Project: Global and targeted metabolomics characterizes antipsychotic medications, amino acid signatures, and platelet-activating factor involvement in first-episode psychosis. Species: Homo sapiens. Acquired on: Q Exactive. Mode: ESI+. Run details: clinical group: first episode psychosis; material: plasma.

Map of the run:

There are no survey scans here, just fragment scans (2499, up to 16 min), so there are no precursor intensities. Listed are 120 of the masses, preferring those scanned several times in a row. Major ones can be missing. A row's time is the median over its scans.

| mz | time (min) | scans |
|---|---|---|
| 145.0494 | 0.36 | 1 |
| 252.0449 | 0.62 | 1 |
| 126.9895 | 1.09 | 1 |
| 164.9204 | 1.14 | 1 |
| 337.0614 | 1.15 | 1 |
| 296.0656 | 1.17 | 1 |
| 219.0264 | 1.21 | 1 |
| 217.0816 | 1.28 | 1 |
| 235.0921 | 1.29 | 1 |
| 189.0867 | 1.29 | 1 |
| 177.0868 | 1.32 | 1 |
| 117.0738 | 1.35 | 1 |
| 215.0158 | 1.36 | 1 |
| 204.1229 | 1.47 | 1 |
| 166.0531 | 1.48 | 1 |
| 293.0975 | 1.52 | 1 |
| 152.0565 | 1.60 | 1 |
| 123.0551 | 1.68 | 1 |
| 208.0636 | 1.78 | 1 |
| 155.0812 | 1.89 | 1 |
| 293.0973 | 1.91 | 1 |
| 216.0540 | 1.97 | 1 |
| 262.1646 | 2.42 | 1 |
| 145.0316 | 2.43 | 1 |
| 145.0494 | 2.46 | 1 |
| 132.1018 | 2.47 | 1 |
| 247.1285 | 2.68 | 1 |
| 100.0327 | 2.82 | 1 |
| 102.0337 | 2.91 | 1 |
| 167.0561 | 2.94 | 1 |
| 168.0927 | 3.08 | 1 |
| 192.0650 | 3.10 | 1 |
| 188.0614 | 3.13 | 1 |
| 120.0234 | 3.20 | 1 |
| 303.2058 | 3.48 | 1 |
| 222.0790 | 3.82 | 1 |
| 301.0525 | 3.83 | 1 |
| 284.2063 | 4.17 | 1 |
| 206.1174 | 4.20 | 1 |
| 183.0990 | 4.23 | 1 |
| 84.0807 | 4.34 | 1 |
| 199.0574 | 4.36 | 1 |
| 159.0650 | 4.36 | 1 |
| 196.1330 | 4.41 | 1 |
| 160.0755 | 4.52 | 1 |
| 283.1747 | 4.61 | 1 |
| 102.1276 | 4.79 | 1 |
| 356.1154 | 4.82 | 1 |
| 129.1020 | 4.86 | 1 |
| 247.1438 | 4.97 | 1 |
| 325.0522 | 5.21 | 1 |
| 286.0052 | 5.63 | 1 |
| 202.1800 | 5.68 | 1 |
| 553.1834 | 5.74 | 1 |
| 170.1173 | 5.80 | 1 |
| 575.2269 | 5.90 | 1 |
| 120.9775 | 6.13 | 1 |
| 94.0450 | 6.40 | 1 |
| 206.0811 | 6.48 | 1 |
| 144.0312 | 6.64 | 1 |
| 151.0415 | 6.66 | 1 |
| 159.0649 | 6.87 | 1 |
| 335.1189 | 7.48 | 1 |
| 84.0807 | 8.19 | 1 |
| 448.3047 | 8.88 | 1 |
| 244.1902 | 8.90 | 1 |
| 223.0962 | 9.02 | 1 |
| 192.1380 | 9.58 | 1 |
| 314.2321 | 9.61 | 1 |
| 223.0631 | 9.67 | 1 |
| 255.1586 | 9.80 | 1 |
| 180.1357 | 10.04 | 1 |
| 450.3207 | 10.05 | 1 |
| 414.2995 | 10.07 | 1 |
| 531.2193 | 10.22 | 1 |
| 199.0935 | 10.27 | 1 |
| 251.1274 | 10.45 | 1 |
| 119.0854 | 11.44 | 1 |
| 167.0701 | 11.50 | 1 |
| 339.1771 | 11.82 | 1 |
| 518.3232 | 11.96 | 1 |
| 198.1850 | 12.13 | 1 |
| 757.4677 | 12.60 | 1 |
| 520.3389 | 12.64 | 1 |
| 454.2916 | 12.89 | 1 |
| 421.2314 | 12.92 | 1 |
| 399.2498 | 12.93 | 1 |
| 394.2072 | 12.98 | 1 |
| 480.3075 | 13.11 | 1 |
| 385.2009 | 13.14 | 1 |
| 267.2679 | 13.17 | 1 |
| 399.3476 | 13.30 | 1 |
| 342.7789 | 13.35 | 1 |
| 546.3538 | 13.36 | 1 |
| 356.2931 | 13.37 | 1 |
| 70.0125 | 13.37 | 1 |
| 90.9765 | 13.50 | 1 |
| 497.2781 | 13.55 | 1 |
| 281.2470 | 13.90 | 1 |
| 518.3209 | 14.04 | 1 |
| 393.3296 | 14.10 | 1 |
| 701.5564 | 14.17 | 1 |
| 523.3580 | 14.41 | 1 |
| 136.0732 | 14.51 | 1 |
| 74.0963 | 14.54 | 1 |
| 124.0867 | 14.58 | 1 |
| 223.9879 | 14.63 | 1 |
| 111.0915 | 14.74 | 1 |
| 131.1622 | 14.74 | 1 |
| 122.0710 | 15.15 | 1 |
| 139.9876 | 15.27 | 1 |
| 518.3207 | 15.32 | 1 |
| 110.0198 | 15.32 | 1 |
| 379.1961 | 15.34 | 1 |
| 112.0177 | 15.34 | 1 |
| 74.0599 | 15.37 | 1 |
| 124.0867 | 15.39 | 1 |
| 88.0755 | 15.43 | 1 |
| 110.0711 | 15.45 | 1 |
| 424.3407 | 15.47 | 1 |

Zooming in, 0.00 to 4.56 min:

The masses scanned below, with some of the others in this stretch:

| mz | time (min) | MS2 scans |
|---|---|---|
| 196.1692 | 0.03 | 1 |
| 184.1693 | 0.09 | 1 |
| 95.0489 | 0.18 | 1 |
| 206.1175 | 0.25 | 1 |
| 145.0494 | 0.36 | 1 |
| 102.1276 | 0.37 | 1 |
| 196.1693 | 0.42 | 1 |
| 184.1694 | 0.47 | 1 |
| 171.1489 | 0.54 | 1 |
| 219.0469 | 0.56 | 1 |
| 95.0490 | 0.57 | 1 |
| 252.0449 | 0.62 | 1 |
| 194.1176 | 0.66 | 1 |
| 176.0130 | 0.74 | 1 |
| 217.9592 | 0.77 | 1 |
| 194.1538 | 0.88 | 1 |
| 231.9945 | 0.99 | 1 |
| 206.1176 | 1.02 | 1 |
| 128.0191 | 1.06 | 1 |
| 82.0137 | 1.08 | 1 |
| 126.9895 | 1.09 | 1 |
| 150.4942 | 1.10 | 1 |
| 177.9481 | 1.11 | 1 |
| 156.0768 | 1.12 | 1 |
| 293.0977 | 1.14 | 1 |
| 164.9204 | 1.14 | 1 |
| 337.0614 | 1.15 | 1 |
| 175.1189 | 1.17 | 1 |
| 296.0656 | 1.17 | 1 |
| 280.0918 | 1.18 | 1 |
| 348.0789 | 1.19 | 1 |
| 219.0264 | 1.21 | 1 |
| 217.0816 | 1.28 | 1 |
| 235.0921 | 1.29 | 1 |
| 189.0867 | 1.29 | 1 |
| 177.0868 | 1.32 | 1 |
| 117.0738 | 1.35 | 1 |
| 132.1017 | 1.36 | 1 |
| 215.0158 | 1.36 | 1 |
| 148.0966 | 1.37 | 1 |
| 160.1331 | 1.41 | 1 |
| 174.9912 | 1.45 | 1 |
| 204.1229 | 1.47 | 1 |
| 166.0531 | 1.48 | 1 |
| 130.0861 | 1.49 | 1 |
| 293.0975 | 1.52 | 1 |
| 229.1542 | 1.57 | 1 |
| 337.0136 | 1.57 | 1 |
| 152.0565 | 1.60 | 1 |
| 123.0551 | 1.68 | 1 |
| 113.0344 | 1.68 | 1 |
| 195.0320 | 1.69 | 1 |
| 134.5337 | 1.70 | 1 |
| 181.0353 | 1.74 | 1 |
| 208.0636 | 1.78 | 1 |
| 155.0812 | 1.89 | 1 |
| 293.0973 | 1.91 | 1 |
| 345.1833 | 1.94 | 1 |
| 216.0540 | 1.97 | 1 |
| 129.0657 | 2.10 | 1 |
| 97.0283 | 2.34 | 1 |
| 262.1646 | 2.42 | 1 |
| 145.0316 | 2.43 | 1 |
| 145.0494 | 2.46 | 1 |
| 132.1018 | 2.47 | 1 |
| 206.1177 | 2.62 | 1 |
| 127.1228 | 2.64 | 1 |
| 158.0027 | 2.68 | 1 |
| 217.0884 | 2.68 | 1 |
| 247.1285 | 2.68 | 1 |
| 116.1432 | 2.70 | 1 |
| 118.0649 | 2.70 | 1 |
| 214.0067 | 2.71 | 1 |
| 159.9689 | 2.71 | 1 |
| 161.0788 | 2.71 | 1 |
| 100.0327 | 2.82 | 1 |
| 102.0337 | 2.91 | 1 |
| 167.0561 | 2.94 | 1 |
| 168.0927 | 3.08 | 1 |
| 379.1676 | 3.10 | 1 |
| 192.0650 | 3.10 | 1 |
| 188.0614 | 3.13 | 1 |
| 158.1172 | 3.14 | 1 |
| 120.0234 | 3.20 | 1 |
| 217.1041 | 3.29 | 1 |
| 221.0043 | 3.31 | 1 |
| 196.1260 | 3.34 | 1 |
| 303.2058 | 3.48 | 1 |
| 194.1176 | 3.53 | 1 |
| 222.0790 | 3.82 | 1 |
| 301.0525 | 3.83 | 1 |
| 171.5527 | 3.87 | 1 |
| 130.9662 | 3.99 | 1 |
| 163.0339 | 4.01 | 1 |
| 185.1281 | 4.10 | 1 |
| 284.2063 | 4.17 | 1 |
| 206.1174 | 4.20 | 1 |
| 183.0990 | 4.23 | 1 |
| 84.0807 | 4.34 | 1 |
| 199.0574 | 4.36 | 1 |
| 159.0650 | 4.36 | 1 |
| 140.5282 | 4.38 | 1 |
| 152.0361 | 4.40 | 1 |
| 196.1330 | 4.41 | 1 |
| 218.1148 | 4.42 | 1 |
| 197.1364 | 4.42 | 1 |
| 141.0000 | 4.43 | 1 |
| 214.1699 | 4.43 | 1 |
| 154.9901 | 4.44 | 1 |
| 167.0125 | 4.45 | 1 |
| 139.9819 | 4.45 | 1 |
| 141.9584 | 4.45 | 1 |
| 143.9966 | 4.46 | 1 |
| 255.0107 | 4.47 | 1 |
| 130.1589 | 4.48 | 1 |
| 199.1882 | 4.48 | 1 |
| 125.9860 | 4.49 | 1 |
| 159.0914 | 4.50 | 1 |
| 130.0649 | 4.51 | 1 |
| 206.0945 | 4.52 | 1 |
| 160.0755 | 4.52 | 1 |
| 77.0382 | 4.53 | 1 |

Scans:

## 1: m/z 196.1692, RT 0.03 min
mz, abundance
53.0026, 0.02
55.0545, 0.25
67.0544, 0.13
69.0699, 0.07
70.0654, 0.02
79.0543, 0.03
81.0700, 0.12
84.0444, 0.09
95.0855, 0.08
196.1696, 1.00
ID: C12H22NO+; most likely C12H21NO as [M+H]+. No structure assigned.
Candidates for C12H21NO [M+H]+, with the chance of each:
5-[(E)-oct-1-enyl]pyrrolidin-2-one, CCCCCCC=CC1CCC(=O)N1: 16%
something else: 84%
Peak formulas, by exact mass:
53.0026 C3HO+
55.0545 C4H7+
67.0544 C5H7+
69.0699 C5H9+
70.0654 C4H8N+
79.0543 C6H7+
81.0700 C6H9+
84.0444 C4H6NO+
95.0855 C7H11+
196.1696 C12H22NO+ (precursor)

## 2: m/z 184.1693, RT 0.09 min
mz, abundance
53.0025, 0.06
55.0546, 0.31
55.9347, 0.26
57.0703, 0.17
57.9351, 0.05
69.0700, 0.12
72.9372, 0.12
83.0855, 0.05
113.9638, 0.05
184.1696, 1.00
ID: Composition C11H22NO+; not identified further.
Peak formulas, by exact mass:
53.0025 C3HO+
55.0546 C4H7+
57.0703 C4H9+
69.0700 C5H9+
83.0855 C6H11+
184.1696 C11H22NO+ (precursor)

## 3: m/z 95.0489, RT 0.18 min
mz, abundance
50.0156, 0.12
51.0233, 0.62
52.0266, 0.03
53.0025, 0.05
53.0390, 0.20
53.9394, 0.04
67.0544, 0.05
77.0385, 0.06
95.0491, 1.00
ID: Composition C6H7O+; not identified further.
Peak formulas, by exact mass:
50.0156 C4H2+•
51.0233 C4H3+ (loss of C2H4O)
53.0025 C3HO+ (loss of C3H6)
53.0390 C4H5+ (loss of C2H2O)
67.0544 C5H7+ (loss of CO)
77.0385 C6H5+ (loss of H2O)
95.0491 C6H7O+ (precursor)

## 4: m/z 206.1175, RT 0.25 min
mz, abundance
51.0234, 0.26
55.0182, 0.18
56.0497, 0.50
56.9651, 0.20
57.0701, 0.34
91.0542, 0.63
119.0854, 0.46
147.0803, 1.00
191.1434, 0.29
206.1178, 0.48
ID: Composition C12H16NO2+; not identified further.
Peak formulas, by exact mass:
51.0234 C4H3+
55.0182 C3H3O+
56.0497 C3H6N+
57.0701 C4H9+
91.0542 C7H7+
119.0854 C9H11+ (loss of C3H5NO2)
147.0803 C10H11O+ (loss of C2H5NO)
206.1178 C12H16NO2+ (precursor)

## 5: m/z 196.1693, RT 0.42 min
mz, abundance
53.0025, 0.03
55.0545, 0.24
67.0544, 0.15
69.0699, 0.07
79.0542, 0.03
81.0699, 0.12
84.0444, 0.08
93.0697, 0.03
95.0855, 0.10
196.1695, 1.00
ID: C12H22NO+; most likely C12H21NO as [M+H]+. No structure assigned.
Candidates for C12H21NO [M+H]+, with the chance of each:
5-[(E)-oct-1-enyl]pyrrolidin-2-one, CCCCCCC=CC1CCC(=O)N1: 16%
something else: 84%
Peak formulas, by exact mass:
53.0025 C3HO+
55.0545 C4H7+
67.0544 C5H7+
69.0699 C5H9+
79.0542 C6H7+
81.0699 C6H9+
84.0444 C4H6NO+
93.0697 C7H9+
95.0855 C7H11+
196.1695 C12H22NO+ (precursor)

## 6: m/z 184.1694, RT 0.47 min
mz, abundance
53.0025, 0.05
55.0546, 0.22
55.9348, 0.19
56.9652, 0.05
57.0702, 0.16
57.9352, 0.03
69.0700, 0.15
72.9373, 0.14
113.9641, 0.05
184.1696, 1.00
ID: Composition C11H22NO+; not identified further.
Peak formulas, by exact mass:
53.0025 C3HO+
55.0546 C4H7+
57.0702 C4H9+
69.0700 C5H9+
184.1696 C11H22NO+ (precursor)

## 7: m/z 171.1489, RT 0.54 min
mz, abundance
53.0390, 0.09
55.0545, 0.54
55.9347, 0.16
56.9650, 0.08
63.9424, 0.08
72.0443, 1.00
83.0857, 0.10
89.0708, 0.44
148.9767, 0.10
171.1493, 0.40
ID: C9H19N2O+; most likely C9H18N2O as [M+H]+. No structure assigned.
Candidates for C9H18N2O [M+H]+, with the chance of each:
3-Cyclohexyl-1,1-dimethylurea, CN(C)C(=O)NC1CCCCC1: 30%
N,N,4,4,6-pentamethyl-5,6-dihydro-1,3-oxazin-2-amine, CC1CC(C)(C)N=C(N(C)C)O1: 3%
something else: 67%
Peak formulas, by exact mass:
53.0390 C4H5+
55.0545 C4H7+
72.0443 C3H6NO+ (loss of C6H13N)
83.0857 C6H11+ (loss of C3H8N2O)
89.0708 C3H9N2O+ (loss of C6H10)
171.1493 C9H19N2O+ (precursor)

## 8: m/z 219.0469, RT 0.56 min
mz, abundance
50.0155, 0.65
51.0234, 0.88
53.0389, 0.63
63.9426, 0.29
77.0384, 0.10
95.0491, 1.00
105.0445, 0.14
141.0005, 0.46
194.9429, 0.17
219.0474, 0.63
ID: C12H10O2S, seen as [M+H]+; assigned to Diphenylsulfone, O=S(=O)(c1ccccc1)c1ccccc1. Class: Benzene and substituted derivatives.
Candidates for C12H10O2S [M+H]+, with the chance of each:
Diphenylsulfone, O=S(=O)(c1ccccc1)c1ccccc1: 93%
something else: 7%
Peak formulas, by exact mass:
50.0155 C4H2+•
51.0234 C4H3+
53.0389 C4H5+
77.0384 C6H5+ phenyl
95.0491 C6H7O+
141.0005 C6H5O2S+ (*S(=O)(=O)c1ccccc1)
219.0474 C12H11O2S+ (precursor)

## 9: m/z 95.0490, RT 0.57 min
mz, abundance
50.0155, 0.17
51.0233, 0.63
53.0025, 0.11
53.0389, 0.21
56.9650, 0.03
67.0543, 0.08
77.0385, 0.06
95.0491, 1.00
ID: Composition C6H7O+; not identified further. May be an in-source fragment.
Peak formulas, by exact mass:
50.0155 C4H2+•
51.0233 C4H3+ (loss of C2H4O)
53.0025 C3HO+ (loss of C3H6)
53.0389 C4H5+ (loss of C2H2O)
67.0543 C5H7+ (loss of CO)
77.0385 C6H5+ (loss of H2O)
95.0491 C6H7O+ (precursor)

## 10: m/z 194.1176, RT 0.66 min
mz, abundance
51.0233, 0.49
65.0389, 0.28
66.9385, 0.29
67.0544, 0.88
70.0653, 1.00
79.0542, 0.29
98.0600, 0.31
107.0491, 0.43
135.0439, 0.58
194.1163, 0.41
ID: Composition C11H16NO2+; not identified further.
Peak formulas, by exact mass:
51.0233 C4H3+
65.0389 C5H5+
67.0544 C5H7+
70.0653 C4H8N+
79.0542 C6H7+
98.0600 C5H8NO+ (loss of C6H8O)
107.0491 C7H7O+ (loss of C4H9NO)
135.0439 C8H7O2+ (loss of C3H9N)
194.1163 C11H16NO2+ (precursor)

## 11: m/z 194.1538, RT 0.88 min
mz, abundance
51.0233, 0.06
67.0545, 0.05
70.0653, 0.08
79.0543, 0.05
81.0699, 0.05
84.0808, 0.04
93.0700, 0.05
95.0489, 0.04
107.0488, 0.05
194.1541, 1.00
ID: Composition C12H20NO+; not identified further.
Peak formulas, by exact mass:
51.0233 C4H3+
67.0545 C5H7+
70.0653 C4H8N+
79.0543 C6H7+
81.0699 C6H9+
84.0808 C5H10N+
93.0700 C7H9+
95.0489 C6H7O+ (loss of C6H13N)
107.0488 C7H7O+ (loss of C5H13N)
194.1541 C12H20NO+ (precursor)

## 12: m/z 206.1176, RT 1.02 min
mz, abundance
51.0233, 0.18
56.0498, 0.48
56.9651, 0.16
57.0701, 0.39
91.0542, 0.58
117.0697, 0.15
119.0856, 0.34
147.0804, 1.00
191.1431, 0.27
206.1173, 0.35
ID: Composition C12H16NO2+; not identified further.
Peak formulas, by exact mass:
51.0233 C4H3+
56.0498 C3H6N+
57.0701 C4H9+
91.0542 C7H7+
117.0697 C9H9+ (loss of C3H7NO2)
119.0856 C9H11+ (loss of C3H5NO2)
147.0804 C10H11O+ (loss of C2H5NO)
206.1173 C12H16NO2+ (precursor)

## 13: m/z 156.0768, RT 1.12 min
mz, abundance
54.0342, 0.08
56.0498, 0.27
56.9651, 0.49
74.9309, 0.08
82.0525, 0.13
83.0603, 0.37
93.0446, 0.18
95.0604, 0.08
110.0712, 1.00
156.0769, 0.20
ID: C6H9N3O2, seen as [M+H]+; assigned to histidine, NC(Cc1c[nH]cn1)C(=O)O. Class: Carboxylic acids and derivatives.
Candidates for C6H9N3O2 [M+H]+, with the chance of each:
histidine, NC(Cc1c[nH]cn1)C(=O)O: 91%
something else: 9%
Peak formulas, by exact mass:
54.0342 C3H4N+
56.0498 C3H6N+
83.0603 C4H7N2+ (*Cc1c[nH]cn1)
93.0446 C5H5N2+ (loss of CH5NO2)
95.0604 C5H7N2+ (loss of CH3NO2)
110.0712 C5H8N3+ histidine immonium
156.0769 C6H10N3O2+ (precursor)

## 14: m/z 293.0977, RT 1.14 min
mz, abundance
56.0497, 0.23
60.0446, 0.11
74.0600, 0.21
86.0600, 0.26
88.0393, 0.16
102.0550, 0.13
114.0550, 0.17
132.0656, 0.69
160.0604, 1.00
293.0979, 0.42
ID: Putatively EDTA (C10H16N2O8, [M+H]+): O=C(O)CN(CCN(CC(=O)O)CC(=O)O)CC(=O)O. Belongs to Carboxylic acids and derivatives.
Peak formulas, by exact mass:
56.0497 C3H6N+
60.0446 C2H6NO+
74.0600 C3H8NO+
86.0600 C4H8NO+
88.0393 C3H6NO2+
102.0550 C4H8NO2+
114.0550 C5H8NO2+
132.0656 C5H10NO3+
160.0604 C6H10NO4+ (*CCN(CC(=O)O)CC(=O)O)
293.0979 C10H17N2O8+ (precursor)

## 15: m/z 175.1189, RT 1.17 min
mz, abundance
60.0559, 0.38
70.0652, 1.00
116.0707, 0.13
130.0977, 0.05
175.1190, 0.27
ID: Neutral formula C6H14N4O2 ([M+H]+); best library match Arginine, SMILES N=C(N)NCCCC(N)C(=O)O.
Peak formulas, by exact mass:
70.0652 C4H8N+
116.0707 C5H10NO2+ (*CCCC(N)C(=O)O)
130.0977 C5H12N3O+ (loss of CH3NO)
175.1190 C6H15N4O2+ (precursor)

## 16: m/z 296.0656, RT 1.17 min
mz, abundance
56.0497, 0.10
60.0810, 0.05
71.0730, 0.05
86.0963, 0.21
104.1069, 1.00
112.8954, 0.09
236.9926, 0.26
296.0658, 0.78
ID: C8H20NO6P, seen as [M+K]+; assigned to Glycero-3-phosphocholine, C[N+](C)(C)CCOP(=O)([O-])OCC(O)CO. Class: Glycerophospholipids.
Candidates for C8H20NO6P [M+K]+, with the chance of each:
Glycero-3-phosphocholine, C[N+](C)(C)CCOP(=O)([O-])OCC(O)CO: 94%
something else: 6%
Peak formulas, by exact mass:
56.0497 C3H6N+
60.0810 C3H10N+ protonated trimethylamine
86.0963 C5H12N+
104.1069 C5H14NO+ choline
236.9926 C5H11KO6P+ (*CCOP(=O)([O-])OCC(O)CO)
296.0658 C8H20KNO6P+ (precursor)

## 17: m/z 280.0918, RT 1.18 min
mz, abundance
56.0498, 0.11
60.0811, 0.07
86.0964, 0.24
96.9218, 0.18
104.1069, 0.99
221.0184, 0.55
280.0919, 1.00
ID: Appears at about the same time as scan 16, and the two masses fit one molecule, C8H20NO6P, as [M+K]+ there and [M+Na]+ here. Neutral formula C8H20NO6P ([M+Na]+); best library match Glycero-3-phosphocholine, SMILES C[N+](C)(C)CCOP(=O)([O-])OCC(O)CO. Belongs to Lipids and lipid-like molecules / Glycerophospholipids.
Peak formulas, by exact mass:
60.0811 C3H10N+ protonated trimethylamine
86.0964 C5H12N+
104.1069 C5H14NO+ choline
221.0184 C5H11NaO6P+ (*CCOP(=O)([O-])OCC(O)CO)
280.0919 C8H20NNaO6P+ (precursor)

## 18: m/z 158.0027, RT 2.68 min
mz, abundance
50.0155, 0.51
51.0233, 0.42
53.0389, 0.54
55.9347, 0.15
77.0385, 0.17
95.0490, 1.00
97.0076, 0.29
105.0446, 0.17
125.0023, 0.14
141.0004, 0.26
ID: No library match. No confident formula.

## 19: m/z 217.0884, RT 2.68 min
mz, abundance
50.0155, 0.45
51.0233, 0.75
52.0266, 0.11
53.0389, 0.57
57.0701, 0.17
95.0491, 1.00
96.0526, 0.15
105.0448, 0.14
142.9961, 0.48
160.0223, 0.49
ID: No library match. Ranked ion formulas (unconfirmed): C10H17O3S+, score 0.20. Low-mass fragments fit 95.0491 C6H7O+, 57.0701 C4H9+, 53.0389 C4H5+, 51.0233 C4H3+.

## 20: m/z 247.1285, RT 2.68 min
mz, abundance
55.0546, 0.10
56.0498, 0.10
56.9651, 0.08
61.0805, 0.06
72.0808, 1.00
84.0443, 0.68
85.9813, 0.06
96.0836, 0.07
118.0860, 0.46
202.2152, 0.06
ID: [M+H]+ of C10H18N2O5; best candidate, uncertain: gamma-glutamylvaline, CC(C)C(NC(=O)CCC(N)C(=O)O)C(=O)O. Class: Carboxylic acids and derivatives.
Candidates for C10H18N2O5 [M+H]+, with the chance of each:
gamma-glutamylvaline, CC(C)C(NC(=O)CCC(N)C(=O)O)C(=O)O: 69%
2-amino-5-[[(1S)-1-carboxybutyl]amino]-5-oxopentanoic acid, CCCC(NC(=O)CCC(N)C(=O)O)C(=O)O: 4%
something else: 27%
Peak formulas, by exact mass:
55.0546 C4H7+
56.0498 C3H6N+
72.0808 C4H10N+
84.0443 C4H6NO+
118.0860 C5H12NO2+

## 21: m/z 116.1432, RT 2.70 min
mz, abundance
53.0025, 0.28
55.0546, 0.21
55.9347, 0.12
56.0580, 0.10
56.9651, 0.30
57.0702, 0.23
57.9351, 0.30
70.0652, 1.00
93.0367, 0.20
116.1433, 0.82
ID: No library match. No confident formula. Precursor loses C3H9N to 57.0702. Low-mass fragments fit 57.0702 C4H9+.

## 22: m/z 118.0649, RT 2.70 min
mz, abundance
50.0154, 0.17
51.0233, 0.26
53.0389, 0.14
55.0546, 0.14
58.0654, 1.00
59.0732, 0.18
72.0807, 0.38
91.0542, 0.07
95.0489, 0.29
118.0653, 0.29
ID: Composition C8H8N+; not identified further.

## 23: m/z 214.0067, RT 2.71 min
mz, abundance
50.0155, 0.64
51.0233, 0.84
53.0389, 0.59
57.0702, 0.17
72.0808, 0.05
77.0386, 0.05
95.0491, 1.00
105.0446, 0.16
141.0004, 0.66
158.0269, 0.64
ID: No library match. No confident formula.

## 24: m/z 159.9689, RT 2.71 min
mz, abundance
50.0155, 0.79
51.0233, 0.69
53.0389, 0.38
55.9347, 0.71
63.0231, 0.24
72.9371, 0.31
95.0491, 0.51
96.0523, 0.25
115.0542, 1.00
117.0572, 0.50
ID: Probably not a sample metabolite as such: iron adduct ion, FeC3H6NO3+. This scan alone may not settle the call.

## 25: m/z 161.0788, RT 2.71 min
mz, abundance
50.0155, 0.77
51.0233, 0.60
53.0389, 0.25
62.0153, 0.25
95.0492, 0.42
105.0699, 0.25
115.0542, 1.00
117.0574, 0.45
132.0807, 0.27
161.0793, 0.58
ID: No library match. No confident formula.

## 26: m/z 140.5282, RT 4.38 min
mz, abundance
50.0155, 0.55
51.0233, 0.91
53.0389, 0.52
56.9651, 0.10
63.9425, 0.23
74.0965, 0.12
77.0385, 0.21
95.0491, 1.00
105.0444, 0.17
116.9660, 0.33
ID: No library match. No confident formula.

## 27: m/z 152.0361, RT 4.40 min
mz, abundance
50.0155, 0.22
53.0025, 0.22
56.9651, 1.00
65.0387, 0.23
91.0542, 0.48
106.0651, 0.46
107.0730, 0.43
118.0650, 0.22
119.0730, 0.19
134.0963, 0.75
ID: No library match. No confident formula. Low-mass fragments fit 65.0387 C5H5+.

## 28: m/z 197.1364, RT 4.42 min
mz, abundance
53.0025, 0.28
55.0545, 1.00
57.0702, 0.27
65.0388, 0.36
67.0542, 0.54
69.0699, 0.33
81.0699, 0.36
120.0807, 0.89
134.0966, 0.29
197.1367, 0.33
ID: Ion formula probably C11H18NO2+. What was isolated is the M+1 isotope of that ion.

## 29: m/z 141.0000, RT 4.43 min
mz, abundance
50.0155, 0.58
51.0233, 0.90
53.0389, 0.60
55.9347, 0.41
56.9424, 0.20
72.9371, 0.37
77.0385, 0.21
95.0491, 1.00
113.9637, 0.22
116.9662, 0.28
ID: Composition C6H5O2S+; not identified further. May be an in-source fragment. Much of the strong signal is not assigned to this ion.

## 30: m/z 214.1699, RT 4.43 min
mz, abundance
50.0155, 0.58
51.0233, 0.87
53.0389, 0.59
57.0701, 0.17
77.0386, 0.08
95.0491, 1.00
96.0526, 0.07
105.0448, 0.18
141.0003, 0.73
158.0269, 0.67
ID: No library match. No confident formula.

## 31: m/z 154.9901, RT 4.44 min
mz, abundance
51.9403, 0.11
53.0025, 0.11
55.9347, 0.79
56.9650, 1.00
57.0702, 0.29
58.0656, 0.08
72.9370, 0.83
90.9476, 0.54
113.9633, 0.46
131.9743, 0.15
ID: Likely inorganic or metal-containing ion.

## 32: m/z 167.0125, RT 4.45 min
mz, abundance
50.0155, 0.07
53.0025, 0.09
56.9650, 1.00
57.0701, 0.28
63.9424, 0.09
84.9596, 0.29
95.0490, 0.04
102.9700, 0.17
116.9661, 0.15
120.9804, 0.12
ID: Likely inorganic or metal-containing ion.

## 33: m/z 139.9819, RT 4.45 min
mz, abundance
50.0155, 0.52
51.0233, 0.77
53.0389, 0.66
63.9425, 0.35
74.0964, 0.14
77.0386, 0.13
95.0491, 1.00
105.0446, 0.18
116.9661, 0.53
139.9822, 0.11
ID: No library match. No confident formula.

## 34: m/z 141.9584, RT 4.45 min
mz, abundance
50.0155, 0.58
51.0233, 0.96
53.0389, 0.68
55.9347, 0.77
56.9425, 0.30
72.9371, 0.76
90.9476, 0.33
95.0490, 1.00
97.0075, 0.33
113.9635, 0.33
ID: Probably not a sample metabolite as such: iron adduct ion, FeC3H4NO2+.

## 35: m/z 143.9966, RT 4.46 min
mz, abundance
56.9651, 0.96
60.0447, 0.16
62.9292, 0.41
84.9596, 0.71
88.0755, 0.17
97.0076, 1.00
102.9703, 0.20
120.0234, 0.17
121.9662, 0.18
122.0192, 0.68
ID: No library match. No confident formula.

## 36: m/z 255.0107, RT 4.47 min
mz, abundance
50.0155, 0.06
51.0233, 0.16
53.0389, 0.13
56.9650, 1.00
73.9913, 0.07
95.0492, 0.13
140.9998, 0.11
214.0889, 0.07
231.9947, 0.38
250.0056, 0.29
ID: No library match. No confident formula. Low-mass fragments fit 53.0389 C4H5+, 51.0233 C4H3+.

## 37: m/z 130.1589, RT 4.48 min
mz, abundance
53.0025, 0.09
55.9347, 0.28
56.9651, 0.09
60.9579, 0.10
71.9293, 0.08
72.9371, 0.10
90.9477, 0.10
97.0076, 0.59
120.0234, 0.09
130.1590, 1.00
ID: Ion formula probably C8H20N+. The call may need more than this one scan.

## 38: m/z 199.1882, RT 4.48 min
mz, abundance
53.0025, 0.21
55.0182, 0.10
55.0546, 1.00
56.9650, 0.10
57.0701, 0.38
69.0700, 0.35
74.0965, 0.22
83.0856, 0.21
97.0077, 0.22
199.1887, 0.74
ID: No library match. No confident formula. Low-mass fragments fit 74.0965 C4H12N+.

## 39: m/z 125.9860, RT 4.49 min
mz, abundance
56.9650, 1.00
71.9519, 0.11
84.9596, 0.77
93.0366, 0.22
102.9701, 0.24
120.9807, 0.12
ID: Likely inorganic or metal-containing ion.

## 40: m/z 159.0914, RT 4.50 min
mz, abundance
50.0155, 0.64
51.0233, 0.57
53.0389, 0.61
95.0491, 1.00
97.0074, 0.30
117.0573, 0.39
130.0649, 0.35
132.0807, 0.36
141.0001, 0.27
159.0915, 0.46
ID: Composition C10H11N2+; not identified further. Another ion of the same compound would help confirm this.
Peak formulas, by exact mass:
50.0155 C4H2+•
51.0233 C4H3+
53.0389 C4H5+
117.0573 C8H7N+•
130.0649 C9H8N+ (loss of CH3N)
132.0807 C9H10N+ (loss of HCN)
159.0915 C10H11N2+ (precursor)

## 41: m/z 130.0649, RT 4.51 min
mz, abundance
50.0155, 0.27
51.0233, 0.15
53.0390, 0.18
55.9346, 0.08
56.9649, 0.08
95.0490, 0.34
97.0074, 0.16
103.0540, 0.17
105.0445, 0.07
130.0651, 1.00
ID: Composition C9H8N+; not identified further.
Peak formulas, by exact mass:
50.0155 C4H2+•
51.0233 C4H3+ (loss of C5H5N)
53.0390 C4H5+ (loss of C5H3N)
103.0540 C8H7+ (loss of HCN)
130.0651 C9H8N+ (precursor)

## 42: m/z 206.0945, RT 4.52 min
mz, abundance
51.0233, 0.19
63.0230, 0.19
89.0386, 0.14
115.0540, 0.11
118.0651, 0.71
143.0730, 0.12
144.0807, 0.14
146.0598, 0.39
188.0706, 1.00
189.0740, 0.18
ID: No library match. No confident formula. Low-mass fragments fit 144.0807 C10H10N+, 118.0651 C8H8N+, 115.0540 C9H7+, 89.0386 C7H5+, 63.0230 C5H3+, 51.0233 C4H3+.

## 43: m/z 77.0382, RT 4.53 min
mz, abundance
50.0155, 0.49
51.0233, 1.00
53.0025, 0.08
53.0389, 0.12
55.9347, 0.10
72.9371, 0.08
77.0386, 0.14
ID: [M+H-H2O]+ of C6H6O; best candidate, uncertain: Phenol, Oc1ccccc1.
Candidates for C6H6O [M+H-H2O]+, with the chance of each:
Phenol, Oc1ccccc1: 68%
something else: 32%
Peak formulas, by exact mass:
50.0155 C4H2+•
51.0233 C4H3+ (loss of C2H2)
77.0386 C6H5+ (precursor)

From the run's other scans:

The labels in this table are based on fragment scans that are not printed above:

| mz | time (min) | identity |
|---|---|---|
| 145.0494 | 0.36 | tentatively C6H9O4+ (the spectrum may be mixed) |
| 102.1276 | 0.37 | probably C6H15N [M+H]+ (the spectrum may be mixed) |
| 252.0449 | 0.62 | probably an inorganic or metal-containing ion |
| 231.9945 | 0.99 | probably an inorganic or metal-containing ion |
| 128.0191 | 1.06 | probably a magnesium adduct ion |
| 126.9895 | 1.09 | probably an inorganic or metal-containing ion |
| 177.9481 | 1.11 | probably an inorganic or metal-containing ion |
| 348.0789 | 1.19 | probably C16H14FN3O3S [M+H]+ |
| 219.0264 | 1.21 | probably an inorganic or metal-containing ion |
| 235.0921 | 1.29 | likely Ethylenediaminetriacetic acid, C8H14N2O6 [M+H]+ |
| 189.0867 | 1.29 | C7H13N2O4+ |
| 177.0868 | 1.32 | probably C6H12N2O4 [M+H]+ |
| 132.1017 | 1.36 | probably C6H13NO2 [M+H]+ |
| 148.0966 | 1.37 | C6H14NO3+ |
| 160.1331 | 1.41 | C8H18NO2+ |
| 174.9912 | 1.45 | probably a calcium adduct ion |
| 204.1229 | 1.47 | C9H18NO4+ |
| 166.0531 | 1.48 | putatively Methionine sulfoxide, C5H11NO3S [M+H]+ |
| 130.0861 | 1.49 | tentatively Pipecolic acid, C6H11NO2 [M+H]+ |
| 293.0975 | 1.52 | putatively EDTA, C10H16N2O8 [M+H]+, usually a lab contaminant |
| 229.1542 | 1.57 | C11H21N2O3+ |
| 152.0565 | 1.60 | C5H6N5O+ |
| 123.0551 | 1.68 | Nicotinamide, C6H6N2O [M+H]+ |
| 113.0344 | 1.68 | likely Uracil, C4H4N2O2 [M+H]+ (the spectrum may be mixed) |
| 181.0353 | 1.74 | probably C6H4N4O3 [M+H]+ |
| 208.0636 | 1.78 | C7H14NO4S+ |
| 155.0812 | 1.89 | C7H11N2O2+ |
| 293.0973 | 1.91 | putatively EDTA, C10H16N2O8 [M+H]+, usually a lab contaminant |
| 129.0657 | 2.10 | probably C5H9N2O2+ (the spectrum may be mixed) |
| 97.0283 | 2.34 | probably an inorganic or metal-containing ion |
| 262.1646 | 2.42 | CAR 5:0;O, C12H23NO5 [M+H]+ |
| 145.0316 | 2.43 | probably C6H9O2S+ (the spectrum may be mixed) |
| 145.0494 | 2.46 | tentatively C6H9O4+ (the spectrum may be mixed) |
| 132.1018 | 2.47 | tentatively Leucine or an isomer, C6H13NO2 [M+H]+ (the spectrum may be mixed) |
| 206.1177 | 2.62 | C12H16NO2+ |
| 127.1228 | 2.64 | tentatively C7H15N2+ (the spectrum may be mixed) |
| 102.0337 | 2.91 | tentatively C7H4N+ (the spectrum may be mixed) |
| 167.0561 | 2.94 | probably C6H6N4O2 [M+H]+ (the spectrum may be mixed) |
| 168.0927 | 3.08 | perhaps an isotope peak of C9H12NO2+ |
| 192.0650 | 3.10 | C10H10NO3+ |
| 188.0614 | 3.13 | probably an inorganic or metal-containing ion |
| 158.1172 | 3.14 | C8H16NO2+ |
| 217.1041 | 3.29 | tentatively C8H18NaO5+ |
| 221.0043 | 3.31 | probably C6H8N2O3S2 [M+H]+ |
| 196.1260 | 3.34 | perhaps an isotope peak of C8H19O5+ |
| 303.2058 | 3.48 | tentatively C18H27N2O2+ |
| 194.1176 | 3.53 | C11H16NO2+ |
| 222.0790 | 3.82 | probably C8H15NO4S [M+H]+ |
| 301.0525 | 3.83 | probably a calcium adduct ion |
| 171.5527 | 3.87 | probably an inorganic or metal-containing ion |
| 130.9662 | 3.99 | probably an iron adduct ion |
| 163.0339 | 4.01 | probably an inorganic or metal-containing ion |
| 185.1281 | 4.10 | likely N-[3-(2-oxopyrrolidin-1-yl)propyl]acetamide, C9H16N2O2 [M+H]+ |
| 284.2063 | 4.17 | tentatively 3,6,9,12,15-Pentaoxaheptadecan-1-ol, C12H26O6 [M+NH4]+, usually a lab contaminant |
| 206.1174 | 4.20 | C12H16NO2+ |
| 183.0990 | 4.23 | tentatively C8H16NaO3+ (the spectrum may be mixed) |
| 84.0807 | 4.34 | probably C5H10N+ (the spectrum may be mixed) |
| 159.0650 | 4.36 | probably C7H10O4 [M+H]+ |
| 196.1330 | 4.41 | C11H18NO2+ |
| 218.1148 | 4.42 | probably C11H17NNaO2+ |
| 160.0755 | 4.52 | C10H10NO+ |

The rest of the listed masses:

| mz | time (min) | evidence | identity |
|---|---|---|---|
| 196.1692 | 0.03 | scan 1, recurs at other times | probably C12H21NO [M+H]+ (perhaps background, or a peak's tail) |
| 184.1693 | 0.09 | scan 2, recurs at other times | C11H22NO+ (perhaps background, or a peak's tail) |
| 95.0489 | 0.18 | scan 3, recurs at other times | C6H7O+ (perhaps background, or a peak's tail) |
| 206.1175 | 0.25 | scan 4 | C12H16NO2+ |
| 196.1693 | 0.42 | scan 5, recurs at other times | probably C12H21NO [M+H]+ (perhaps background, or a peak's tail) |
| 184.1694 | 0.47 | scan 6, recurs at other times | C11H22NO+ (perhaps background, or a peak's tail) |
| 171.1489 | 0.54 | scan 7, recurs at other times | probably C9H18N2O [M+H]+ (perhaps background, or a peak's tail) |
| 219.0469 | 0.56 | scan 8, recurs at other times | Diphenylsulfone, C12H10O2S [M+H]+, usually a lab contaminant (perhaps background, or a peak's tail) |
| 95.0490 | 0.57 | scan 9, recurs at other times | C6H7O+ (perhaps background, or a peak's tail) |
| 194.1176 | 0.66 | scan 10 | C11H16NO2+ |
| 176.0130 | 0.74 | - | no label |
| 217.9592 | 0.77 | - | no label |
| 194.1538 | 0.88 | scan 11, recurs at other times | C12H20NO+ (perhaps background, or a peak's tail) |
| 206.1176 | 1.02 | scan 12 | C12H16NO2+ |
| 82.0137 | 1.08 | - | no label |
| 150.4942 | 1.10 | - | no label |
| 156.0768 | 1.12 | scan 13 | histidine, C6H9N3O2 [M+H]+ |
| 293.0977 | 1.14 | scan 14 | putatively EDTA, C10H16N2O8 [M+H]+, usually a lab contaminant |
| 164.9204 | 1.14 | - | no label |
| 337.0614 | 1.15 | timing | probably [M+2Na-H]+ of the molecule that gives 293.0977 (putatively EDTA), usually a lab contaminant |
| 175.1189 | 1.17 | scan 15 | putatively Arginine, C6H14N4O2 [M+H]+ |
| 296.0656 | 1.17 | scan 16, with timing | probably [M+K]+ of the molecule that gives 280.0918 (putatively Glycero-3-phosphocholine) |
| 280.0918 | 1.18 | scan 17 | putatively Glycero-3-phosphocholine, C8H20NO6P [M+Na]+ |
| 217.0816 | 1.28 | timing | probably [M+H-H2O]+ of the molecule that gives 235.0921 (likely Ethylenediaminetriacetic acid) |
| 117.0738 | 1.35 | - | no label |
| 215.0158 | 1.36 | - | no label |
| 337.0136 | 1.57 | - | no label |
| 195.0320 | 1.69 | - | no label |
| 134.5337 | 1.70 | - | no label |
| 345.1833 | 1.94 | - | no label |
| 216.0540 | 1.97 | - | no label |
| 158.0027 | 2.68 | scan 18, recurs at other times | no label (perhaps background, or a peak's tail) |
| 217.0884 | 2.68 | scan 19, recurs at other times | no label (perhaps background, or a peak's tail) |
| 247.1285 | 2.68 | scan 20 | tentatively gamma-glutamylvaline, C10H18N2O5 [M+H]+ |
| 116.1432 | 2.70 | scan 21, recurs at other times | no label (perhaps background, or a peak's tail) |
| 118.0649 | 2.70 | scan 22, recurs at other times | probably C8H8N+ (perhaps background, or a peak's tail) |
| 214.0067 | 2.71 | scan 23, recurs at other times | no label (perhaps background, or a peak's tail) |
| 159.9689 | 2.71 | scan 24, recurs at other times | probably an iron adduct ion (perhaps background, or a peak's tail) |
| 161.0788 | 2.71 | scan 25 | no label |
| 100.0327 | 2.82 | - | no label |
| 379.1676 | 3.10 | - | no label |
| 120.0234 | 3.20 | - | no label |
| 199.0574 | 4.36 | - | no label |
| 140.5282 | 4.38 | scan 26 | no label |
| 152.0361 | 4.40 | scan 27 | no label |
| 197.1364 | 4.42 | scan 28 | perhaps an isotope peak of C11H18NO2+ |
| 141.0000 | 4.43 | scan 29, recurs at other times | probably C6H5O2S+ (the spectrum may be mixed) (perhaps background, or a peak's tail) |
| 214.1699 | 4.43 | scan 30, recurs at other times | no label (perhaps background, or a peak's tail) |
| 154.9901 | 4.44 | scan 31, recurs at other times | probably an inorganic or metal-containing ion (perhaps background, or a peak's tail) |
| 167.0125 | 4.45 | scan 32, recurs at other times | probably an inorganic or metal-containing ion (perhaps background, or a peak's tail) |
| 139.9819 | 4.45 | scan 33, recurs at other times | no label (perhaps background, or a peak's tail) |
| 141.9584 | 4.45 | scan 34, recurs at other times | probably an iron adduct ion (perhaps background, or a peak's tail) |
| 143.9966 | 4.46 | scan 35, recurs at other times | no label (perhaps background, or a peak's tail) |
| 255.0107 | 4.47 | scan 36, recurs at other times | no label (perhaps background, or a peak's tail) |
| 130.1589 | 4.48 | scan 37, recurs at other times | tentatively C8H20N+ (perhaps background, or a peak's tail) |
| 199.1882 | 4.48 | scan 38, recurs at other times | no label (perhaps background, or a peak's tail) |
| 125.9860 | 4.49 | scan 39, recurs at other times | probably an inorganic or metal-containing ion (perhaps background, or a peak's tail) |
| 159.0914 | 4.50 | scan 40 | probably C10H11N2+ |
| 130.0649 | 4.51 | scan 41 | C9H8N+ |
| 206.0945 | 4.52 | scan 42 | no label |
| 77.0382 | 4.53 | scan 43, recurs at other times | tentatively Phenol, C6H6O [M+H-H2O]+ (perhaps background, or a peak's tail) |

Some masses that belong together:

- At 1.14 min, 2 masses probably come from one molecule, putatively EDTA (C10H16N2O8), usually a lab contaminant: 293.0977 [M+H]+ and 337.0614 [M+2Na-H]+.
- At 1.18 min, 2 masses probably come from one molecule, putatively Glycero-3-phosphocholine (C8H20NO6P): 280.0918 [M+Na]+ and 296.0656 [M+K]+.
- At 1.29 min, 2 masses probably come from one molecule, likely Ethylenediaminetriacetic acid (C8H14N2O6): 235.0921 [M+H]+ and 217.0816 [M+H-H2O]+.